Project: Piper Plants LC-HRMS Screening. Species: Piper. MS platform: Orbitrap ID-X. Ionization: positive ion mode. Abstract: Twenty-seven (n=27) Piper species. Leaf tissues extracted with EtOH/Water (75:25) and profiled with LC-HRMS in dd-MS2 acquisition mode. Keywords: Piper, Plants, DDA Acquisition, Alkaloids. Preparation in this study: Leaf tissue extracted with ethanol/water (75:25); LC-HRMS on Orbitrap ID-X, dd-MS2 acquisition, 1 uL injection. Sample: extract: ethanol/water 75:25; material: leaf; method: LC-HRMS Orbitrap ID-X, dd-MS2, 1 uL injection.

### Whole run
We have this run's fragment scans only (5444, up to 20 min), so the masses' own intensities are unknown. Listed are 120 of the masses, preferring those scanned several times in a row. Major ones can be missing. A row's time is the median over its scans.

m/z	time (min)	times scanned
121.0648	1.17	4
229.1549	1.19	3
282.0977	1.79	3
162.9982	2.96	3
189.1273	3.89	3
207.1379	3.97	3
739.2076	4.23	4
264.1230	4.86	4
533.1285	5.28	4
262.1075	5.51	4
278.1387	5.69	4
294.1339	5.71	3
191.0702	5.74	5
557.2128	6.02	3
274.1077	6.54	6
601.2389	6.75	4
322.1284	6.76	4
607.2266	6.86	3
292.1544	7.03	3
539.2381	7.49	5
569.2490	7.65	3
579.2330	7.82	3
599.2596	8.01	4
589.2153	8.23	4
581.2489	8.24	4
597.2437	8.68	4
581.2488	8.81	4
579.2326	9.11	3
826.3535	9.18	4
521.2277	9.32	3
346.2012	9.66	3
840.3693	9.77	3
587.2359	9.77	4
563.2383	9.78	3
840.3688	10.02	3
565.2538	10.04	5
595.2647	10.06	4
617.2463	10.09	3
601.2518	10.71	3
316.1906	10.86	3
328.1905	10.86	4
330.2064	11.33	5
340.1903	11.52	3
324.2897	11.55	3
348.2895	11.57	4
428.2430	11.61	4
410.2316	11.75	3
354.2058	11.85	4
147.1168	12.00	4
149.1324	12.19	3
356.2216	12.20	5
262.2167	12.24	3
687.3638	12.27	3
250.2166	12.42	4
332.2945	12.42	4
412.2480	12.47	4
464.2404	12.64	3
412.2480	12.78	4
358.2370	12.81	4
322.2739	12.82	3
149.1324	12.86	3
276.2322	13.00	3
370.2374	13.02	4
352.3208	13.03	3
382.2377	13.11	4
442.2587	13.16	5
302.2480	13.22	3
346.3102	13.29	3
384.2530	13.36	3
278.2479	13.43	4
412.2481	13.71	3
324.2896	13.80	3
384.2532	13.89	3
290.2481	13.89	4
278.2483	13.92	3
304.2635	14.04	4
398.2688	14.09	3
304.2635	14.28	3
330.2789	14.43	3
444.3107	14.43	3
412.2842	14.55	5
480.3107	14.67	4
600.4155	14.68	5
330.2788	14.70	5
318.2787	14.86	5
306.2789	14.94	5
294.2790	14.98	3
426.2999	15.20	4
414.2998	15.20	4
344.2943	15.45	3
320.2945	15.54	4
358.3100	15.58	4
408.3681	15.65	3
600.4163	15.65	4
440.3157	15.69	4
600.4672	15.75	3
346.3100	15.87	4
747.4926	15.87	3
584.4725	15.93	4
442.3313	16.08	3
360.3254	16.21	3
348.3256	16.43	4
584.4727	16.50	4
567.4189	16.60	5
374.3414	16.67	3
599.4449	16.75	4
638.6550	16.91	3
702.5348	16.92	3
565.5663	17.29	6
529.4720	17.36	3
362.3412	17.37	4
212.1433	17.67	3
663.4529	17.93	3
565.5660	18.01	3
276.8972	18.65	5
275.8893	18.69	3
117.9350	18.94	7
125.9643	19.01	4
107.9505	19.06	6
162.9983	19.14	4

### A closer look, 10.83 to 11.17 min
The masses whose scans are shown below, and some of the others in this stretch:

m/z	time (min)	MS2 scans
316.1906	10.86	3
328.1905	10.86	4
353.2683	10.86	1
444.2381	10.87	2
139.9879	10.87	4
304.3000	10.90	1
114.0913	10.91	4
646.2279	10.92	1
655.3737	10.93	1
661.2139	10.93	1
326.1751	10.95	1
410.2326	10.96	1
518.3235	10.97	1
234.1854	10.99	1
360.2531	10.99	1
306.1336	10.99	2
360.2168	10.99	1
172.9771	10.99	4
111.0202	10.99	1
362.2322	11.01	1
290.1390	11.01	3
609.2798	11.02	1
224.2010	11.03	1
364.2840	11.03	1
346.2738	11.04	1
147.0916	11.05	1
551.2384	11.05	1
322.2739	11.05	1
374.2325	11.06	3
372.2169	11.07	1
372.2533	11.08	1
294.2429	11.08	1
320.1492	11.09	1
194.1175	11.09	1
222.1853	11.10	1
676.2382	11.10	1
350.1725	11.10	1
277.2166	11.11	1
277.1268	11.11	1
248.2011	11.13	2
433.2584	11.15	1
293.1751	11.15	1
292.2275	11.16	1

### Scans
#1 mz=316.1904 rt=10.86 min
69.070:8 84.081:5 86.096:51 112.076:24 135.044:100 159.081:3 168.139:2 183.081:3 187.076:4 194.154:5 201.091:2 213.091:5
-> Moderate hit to piperettine, O=C(CCCCC=Cc1ccc2c(c1)OCO2)N1CCCCC1; C19H25NO3 as [M+H]+. The formula is firmer than the structure.
Peak assignments:
- 213.091: C14H13O2+
- 194.154: C12H20NO+
- 187.076: C12H11O2+
- 135.044: C8H7O2+
- 112.076: C6H10NO+
- 86.096: C5H12N+
- 84.081: C5H10N+

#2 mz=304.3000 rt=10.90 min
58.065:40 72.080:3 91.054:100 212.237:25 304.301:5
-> Ion formula C21H38N+; adduct and structure open.
Peak assignments:
- 304.301: C21H38N+ precursor
- 212.237: C14H30N+ loss of C7H8
- 91.054: C7H7+
- 58.065: C3H8N+

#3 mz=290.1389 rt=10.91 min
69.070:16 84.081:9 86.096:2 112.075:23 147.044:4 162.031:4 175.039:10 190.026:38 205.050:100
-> [M+H]+ of C16H19NO4; a weak lead is COc1cc2c(cc1C=CC(=O)N1CCCCC1)OCO2 or something close to it.
Chance of each structure for C16H19NO4 [M+H]+:
- 0.40 COc1cc2c(cc1C=CC(=O)N1CCCCC1)OCO2
- 0.04 COc1cc(C=CC(=O)N2CCCCC2)cc2c1OCO2
- 0.56 not listed
Peak assignments:
- 205.050: C11H9O4+ loss of C5H11N
- 190.026: C10H6O4+•
- 175.039: C10H7O3+
- 147.044: C9H7O2+
- 112.075: C6H10NO+
- 84.081: C5H10N+
- 69.070: C5H9+

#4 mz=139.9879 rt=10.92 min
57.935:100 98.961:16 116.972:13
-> Likely inorganic or metal-containing ion.

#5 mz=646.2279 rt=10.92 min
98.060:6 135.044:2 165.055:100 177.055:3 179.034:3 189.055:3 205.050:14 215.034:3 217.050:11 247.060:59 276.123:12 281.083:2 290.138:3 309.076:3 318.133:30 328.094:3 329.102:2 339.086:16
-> Formula candidates: C35H36NO11+ 0.53. Under C35H36NO11+: fragment formulas: 339.086 C19H15O6+, 318.133 C17H20NO5+, 276.123 C15H18NO4+, 247.060 C13H11O5+, 217.050 C12H9O4+, 205.050 C11H9O4+, 165.055 C9H9O3+, 98.060 C5H8NO+. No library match.

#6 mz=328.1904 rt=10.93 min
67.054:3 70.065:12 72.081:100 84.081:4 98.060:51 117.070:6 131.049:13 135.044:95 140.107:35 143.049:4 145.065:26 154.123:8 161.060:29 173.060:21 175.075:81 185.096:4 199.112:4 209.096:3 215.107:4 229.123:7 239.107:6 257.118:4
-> Ion formula C20H26NO3+; adduct and structure open.
Peak assignments:
- 257.118: C16H17O3+ loss of C4H9N
- 215.107: C14H15O2+
- 175.075: C11H11O2+
- 173.060: C11H9O2+
- 161.060: C10H9O2+
- 154.123: C9H16NO+
- 145.065: C10H9O+
- 140.107: C8H14NO+
- 135.044: C8H7O2+
- 131.049: C9H7O+
- 117.070: C9H9+
- 98.060: C5H8NO+
- 72.081: C4H10N+
- 70.065: C4H8N+

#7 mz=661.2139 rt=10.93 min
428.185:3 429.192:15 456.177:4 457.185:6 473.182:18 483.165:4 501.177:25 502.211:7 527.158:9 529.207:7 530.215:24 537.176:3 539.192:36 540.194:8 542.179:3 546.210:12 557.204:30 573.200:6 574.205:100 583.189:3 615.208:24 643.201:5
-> Mass differences fit CH2O2 to 615.208. Formula candidates: C33H33N4O11+ 0.11. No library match.

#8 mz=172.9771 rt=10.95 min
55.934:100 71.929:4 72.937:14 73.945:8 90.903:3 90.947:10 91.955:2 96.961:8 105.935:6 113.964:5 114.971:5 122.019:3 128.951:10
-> Likely inorganic or metal-containing ion.

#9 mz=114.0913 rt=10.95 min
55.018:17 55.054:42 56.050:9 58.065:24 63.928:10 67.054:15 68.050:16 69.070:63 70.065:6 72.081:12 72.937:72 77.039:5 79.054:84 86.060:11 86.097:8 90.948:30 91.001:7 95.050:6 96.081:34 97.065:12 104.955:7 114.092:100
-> C6H12NO+; most likely C6H11NO as [M+H]+. No structure assigned.
Chance of each structure:
- 0.12 Caprolactam, OC1=NCCCCC1 as [M+H]+
- 0.04 Aminocaproic acid, NCCCCCC(=O)O as [M+H-H2O]+
- 0.04 Leucine, CC(C)CC(N)C(=O)O as [M+H-H2O]+
- 0.03 3-iminohexan-2-one, CCCC(=N)C(C)=O as [M+H]+
- 0.77 not listed
Peak assignments:
- 114.092: C6H12NO+ precursor
- 97.065: C6H9O+ loss of NH3
- 96.081: C6H10N+ loss of H2O
- 86.097: C5H12N+ loss of CO
- 86.060: C4H8NO+ loss of C2H4
- 79.054: C6H7+ loss of H2O + NH3
- 72.081: C4H10N+ loss of C2H2O
- 70.065: C4H8N+ loss of C2H4O
- 69.070: C5H9+ loss of CH3NO
- 68.050: C4H6N+ loss of C2H6O
- 67.054: C5H7+ loss of CH5NO
- 58.065: C3H8N+ loss of C3H4O
- 56.050: C3H6N+ loss of C3H6O
- 55.054: C4H7+ loss of C2H5NO
- 55.018: C3H3O+ loss of C3H9N

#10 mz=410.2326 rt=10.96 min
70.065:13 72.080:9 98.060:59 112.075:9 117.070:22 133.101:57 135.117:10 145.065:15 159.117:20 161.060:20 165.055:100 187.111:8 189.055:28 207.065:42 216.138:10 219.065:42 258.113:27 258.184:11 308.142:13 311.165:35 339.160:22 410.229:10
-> C25H32NO4+; most likely C25H31NO4 as [M+H]+. No structure assigned.
Peak assignments:
- 410.229: C25H32NO4+ precursor
- 339.160: C21H23O4+ loss of C4H9N
- 311.165: C20H23O3+ loss of C5H9NO
- 308.142: C23H18N+
- 258.184: C17H24NO+
- 258.113: C15H16NO3+
- 219.065: C12H11O4+
- 216.138: C14H18NO+
- 207.065: C11H11O4+
- 189.055: C11H9O3+
- 187.111: C13H15O+
- 165.055: C9H9O3+
- 161.060: C10H9O2+
- 159.117: C12H15+
- 145.065: C10H9O+
- 135.117: C10H15+
- 133.101: C10H13+
- 117.070: C9H9+
- 112.075: C6H10NO+
- 98.060: C5H8NO+
- 72.080: C4H10N+
- 70.065: C4H8N+

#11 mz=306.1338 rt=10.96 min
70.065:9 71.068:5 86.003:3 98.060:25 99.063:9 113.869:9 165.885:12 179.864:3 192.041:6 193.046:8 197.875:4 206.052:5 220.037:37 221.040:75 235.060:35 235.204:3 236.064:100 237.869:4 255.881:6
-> Ion formula C16H20NO5+; adduct and structure open. Much of the strong signal is not assigned to this ion.

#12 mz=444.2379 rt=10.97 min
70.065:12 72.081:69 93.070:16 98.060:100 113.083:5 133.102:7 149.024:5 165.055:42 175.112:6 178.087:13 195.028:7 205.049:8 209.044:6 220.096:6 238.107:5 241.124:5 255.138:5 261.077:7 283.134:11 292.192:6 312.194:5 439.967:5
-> C25H34NO6+; most likely C25H33NO6 as [M+H]+. No structure assigned.
Peak assignments:
- 255.138: C17H19O2+
- 238.107: C12H16NO4+
- 220.096: C12H14NO3+
- 209.044: C10H9O5+
- 205.049: C11H9O4+
- 195.028: C9H7O5+
- 178.087: C10H12NO2+
- 165.055: C9H9O3+
- 149.024: C8H5O3+
- 133.102: C10H13+
- 98.060: C5H8NO+
- 93.070: C7H9+
- 72.081: C4H10N+
- 70.065: C4H8N+

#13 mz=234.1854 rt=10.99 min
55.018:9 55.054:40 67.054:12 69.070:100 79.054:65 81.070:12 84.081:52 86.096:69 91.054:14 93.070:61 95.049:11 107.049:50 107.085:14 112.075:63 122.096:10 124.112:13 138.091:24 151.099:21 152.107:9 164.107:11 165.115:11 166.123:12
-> Tentatively the lipid FA 10:3 amide of piperidine (C15H23NO, [M+H]+).
Peak assignments:
- 166.123: C10H16NO+ loss of C5H8
- 165.115: C10H15NO+•
- 164.107: C10H14NO+ loss of C5H10
- 152.107: C9H14NO+ loss of C6H10
- 151.099: C9H13NO+•
- 138.091: C8H12NO+ loss of C7H12
- 124.112: C8H14N+
- 122.096: C8H12N+
- 112.075: C6H10NO+
- 107.085: C8H11+
- 107.049: C7H7O+
- 95.049: C6H7O+
- 93.070: C7H9+
- 91.054: C7H7+
- 86.096: C5H12N+
- 84.081: C5H10N+
- 81.070: C6H9+
- 79.054: C6H7+
- 69.070: C5H9+
- 67.054: C5H7+
- 55.054: C4H7+
- 55.018: C3H3O+

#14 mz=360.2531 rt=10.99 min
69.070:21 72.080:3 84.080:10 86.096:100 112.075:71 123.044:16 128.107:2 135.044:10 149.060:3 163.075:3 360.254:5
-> C22H34NO3+; most likely C22H33NO3 as [M+H]+. No structure assigned.
Chance of each structure for C22H33NO3 [M+H]+:
- 0.16 O=C(CCCCCCCCC=Cc1ccc(O)c(O)c1)N1CCCCC1 (in silico)
- 0.03 O=C(CCCCCCCCCc1ccc2c(c1)OCO2)N1CCCCC1 (in silico)
- 0.81 not listed
Peak assignments:
- 360.254: C22H34NO3+ precursor
- 135.044: C8H7O2+
- 123.044: C7H7O2+
- 112.075: C6H10NO+
- 86.096: C5H12N+
- 84.080: C5H10N+
- 69.070: C5H9+

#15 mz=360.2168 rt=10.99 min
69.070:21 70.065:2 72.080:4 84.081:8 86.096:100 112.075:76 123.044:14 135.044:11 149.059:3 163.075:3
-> Level 4: C21H30NO4+.
Peak assignments:
- 135.044: C8H7O2+
- 123.044: C7H7O2+
- 69.070: C5H9+

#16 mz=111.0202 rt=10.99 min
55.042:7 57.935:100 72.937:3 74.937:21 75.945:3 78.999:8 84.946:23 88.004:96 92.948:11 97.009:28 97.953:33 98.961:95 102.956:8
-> Likely inorganic or metal-containing ion.

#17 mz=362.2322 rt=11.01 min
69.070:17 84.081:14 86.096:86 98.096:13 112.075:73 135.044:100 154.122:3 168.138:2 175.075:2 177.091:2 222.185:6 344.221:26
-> C21H32NO4+; most likely C21H31NO4 as [M+H]+. No structure assigned.
Chance of each structure for C21H31NO4 [M+H]+:
- 0.06 O=C(CCCCCCC(O)Cc1ccc2c(c1)OCO2)N1CCCCC1 (in silico)
- 0.04 O=C(CCCCC(O)CCCc1ccc2c(c1)OCO2)N1CCCCC1 (in silico)
- 0.03 O=C(CCCCCCCC(O)c1ccc2c(c1)OCO2)N1CCCCC1 (in silico)
- 0.87 not listed
Peak assignments:
- 344.221: C21H30NO3+ loss of H2O
- 222.185: C14H24NO+
- 135.044: C8H7O2+
- 112.075: C6H10NO+
- 98.096: C6H12N+
- 86.096: C5H12N+
- 84.081: C5H10N+
- 69.070: C5H9+

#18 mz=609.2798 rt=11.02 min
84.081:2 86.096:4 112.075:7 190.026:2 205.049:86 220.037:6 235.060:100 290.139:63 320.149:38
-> By mass alone: 112.075 C6H10NO+. Formula candidates: C33H41N2O9+ 0.13. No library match.

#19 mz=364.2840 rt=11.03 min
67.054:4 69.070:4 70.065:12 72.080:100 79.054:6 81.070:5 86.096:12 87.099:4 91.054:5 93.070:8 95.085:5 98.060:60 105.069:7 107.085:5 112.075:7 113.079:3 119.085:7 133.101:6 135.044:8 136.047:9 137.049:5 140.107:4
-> C22H38NO3+; most likely C22H37NO3 as [M+H]+. No structure assigned.
Peak assignments:
- 140.107: C8H14NO+
- 135.044: C8H7O2+
- 133.101: C10H13+
- 119.085: C9H11+
- 112.075: C6H10NO+
- 107.085: C8H11+
- 105.069: C8H9+
- 98.060: C5H8NO+
- 95.085: C7H11+
- 93.070: C7H9+
- 91.054: C7H7+
- 86.096: C5H12N+
- 81.070: C6H9+
- 79.054: C6H7+
- 72.080: C4H10N+
- 70.065: C4H8N+
- 69.070: C5H9+
- 67.054: C5H7+

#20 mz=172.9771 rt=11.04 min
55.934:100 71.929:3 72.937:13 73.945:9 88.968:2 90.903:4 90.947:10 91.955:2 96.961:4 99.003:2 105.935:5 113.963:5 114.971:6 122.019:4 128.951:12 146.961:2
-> Likely inorganic or metal-containing ion.

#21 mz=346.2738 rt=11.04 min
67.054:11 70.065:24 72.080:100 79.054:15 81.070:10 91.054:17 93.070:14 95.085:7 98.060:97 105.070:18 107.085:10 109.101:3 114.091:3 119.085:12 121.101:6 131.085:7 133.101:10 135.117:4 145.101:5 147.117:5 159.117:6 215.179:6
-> Comes out with scan 19, and the two masses fit one molecule, C22H37NO3, as [M+H]+ there and [M+H-H2O]+ here. That would make the ion C22H36NO2+.
Peak assignments:
- 215.179: C16H23+
- 159.117: C12H15+
- 147.117: C11H15+
- 145.101: C11H13+
- 135.117: C10H15+
- 133.101: C10H13+
- 131.085: C10H11+
- 121.101: C9H13+
- 119.085: C9H11+
- 107.085: C8H11+
- 105.070: C8H9+
- 98.060: C5H8NO+
- 95.085: C7H11+
- 93.070: C7H9+
- 91.054: C7H7+
- 81.070: C6H9+
- 79.054: C6H7+
- 72.080: C4H10N+
- 70.065: C4H8N+
- 67.054: C5H7+

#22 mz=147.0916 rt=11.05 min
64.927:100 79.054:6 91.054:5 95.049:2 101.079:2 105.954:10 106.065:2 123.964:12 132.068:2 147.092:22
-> Ion formula probably C9H11N2+. This spectrum alone may not be enough to confirm it. Much of the strong signal is not assigned to this ion.

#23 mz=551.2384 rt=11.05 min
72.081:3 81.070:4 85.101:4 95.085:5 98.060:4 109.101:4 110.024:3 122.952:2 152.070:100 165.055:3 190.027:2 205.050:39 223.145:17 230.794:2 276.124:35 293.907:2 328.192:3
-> Ion formula probably C30H35N2O8+.
Peak assignments:
- 205.050: C11H9O4+
- 152.070: C8H10NO2+
- 95.085: C7H11+
- 85.101: C6H13+

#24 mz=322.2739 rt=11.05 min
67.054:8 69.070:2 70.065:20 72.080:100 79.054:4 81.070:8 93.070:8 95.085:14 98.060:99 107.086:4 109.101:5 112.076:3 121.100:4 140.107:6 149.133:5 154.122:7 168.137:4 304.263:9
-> C20H36NO2+; most likely C20H35NO2 as [M+H]+. No structure assigned.
Peak assignments:
- 304.263: C20H34NO+ loss of H2O
- 154.122: C9H16NO+
- 149.133: C11H17+
- 140.107: C8H14NO+
- 121.100: C9H13+
- 109.101: C8H13+
- 107.086: C8H11+
- 98.060: C5H8NO+
- 95.085: C7H11+
- 93.070: C7H9+
- 81.070: C6H9+
- 79.054: C6H7+
- 72.080: C4H10N+
- 70.065: C4H8N+
- 67.054: C5H7+

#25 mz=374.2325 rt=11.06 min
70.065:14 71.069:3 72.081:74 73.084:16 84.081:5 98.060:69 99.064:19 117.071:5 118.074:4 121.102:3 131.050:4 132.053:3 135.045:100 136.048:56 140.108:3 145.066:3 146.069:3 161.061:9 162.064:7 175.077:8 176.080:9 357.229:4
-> By mass alone: 98.060 C5H8NO+, 84.081 C5H10N+, 72.081 C4H10N+, 70.065 C4H8N+. No formula scored well. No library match.

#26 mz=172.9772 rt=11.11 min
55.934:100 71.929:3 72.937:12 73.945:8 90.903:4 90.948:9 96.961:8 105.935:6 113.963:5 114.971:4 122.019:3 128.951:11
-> Likely inorganic or metal-containing ion.

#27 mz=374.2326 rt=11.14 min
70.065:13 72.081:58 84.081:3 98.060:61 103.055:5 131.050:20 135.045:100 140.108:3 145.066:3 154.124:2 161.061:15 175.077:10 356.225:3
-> By mass alone: 72.081 C4H10N+, 70.065 C4H8N+. No formula scored well. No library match.

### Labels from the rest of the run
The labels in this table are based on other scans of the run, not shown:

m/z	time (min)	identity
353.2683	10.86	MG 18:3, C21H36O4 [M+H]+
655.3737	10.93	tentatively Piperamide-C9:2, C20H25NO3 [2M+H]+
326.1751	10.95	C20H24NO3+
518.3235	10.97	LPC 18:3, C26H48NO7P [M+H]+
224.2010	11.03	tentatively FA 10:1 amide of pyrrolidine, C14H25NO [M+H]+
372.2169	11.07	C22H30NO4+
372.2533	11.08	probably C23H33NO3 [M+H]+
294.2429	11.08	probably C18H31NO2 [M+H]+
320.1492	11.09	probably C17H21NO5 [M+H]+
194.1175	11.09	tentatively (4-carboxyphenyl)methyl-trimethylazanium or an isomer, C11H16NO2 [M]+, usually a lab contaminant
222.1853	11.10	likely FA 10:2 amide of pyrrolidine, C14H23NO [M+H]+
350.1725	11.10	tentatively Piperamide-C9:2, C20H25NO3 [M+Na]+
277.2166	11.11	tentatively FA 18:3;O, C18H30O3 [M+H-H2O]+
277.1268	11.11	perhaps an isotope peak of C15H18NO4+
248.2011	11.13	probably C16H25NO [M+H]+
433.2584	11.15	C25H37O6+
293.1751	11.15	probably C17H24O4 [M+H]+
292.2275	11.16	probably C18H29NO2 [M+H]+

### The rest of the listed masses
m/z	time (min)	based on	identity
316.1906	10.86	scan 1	tentatively piperettine or an isomer, C19H25NO3 [M+H]+
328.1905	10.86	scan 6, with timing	probably [M+H]+ of the molecule that gives 655.3737 (tentatively Piperamide-C9:2)
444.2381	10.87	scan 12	probably C25H33NO6 [M+H]+
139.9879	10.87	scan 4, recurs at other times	probably an inorganic or metal-containing ion (perhaps background, or a peak's tail)
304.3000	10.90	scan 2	C21H38N+
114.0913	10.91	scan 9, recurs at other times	probably C6H11NO [M+H]+ (perhaps background, or a peak's tail)
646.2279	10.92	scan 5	unlabelled
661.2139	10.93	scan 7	unlabelled
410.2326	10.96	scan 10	probably C25H31NO4 [M+H]+
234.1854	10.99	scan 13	tentatively FA 10:3 amide of piperidine, C15H23NO [M+H]+
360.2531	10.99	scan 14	probably C22H33NO3 [M+H]+
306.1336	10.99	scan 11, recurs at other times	probably C16H20NO5+ (the spectrum may be mixed) (perhaps background, or a peak's tail)
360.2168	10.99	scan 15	C21H30NO4+
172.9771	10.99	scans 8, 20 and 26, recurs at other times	probably an inorganic or metal-containing ion (perhaps background, or a peak's tail)
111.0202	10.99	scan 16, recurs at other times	probably an inorganic or metal-containing ion (perhaps background, or a peak's tail)
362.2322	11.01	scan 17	probably C21H31NO4 [M+H]+
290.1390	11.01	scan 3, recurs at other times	tentatively COc1cc2c(cc1C=CC(=O)N1CCCCC1)OCO2 or an isomer, C16H19NO4 [M+H]+ (perhaps background, or a peak's tail)
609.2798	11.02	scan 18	unlabelled
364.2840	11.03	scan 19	probably C22H37NO3 [M+H]+
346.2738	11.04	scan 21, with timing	probably [M+H-H2O]+ of the molecule that gives 364.2840 (C22H37NO3)
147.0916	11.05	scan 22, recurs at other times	tentatively C9H11N2+ (the spectrum may be mixed) (perhaps background, or a peak's tail)
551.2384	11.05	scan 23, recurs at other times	tentatively C30H35N2O8+ (perhaps background, or a peak's tail)
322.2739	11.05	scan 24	probably C20H35NO2 [M+H]+
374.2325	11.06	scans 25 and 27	unlabelled
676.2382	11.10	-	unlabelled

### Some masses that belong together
- At 10.93 min, 2 masses probably come from one molecule, tentatively Piperamide-C9:2 (C20H25NO3): 655.3737 [2M+H]+ and 328.1905 [M+H]+.
- At 11.03 min, 2 masses probably come from one molecule, C22H37NO3: 364.2840 [M+H]+ and 346.2738 [M+H-H2O]+.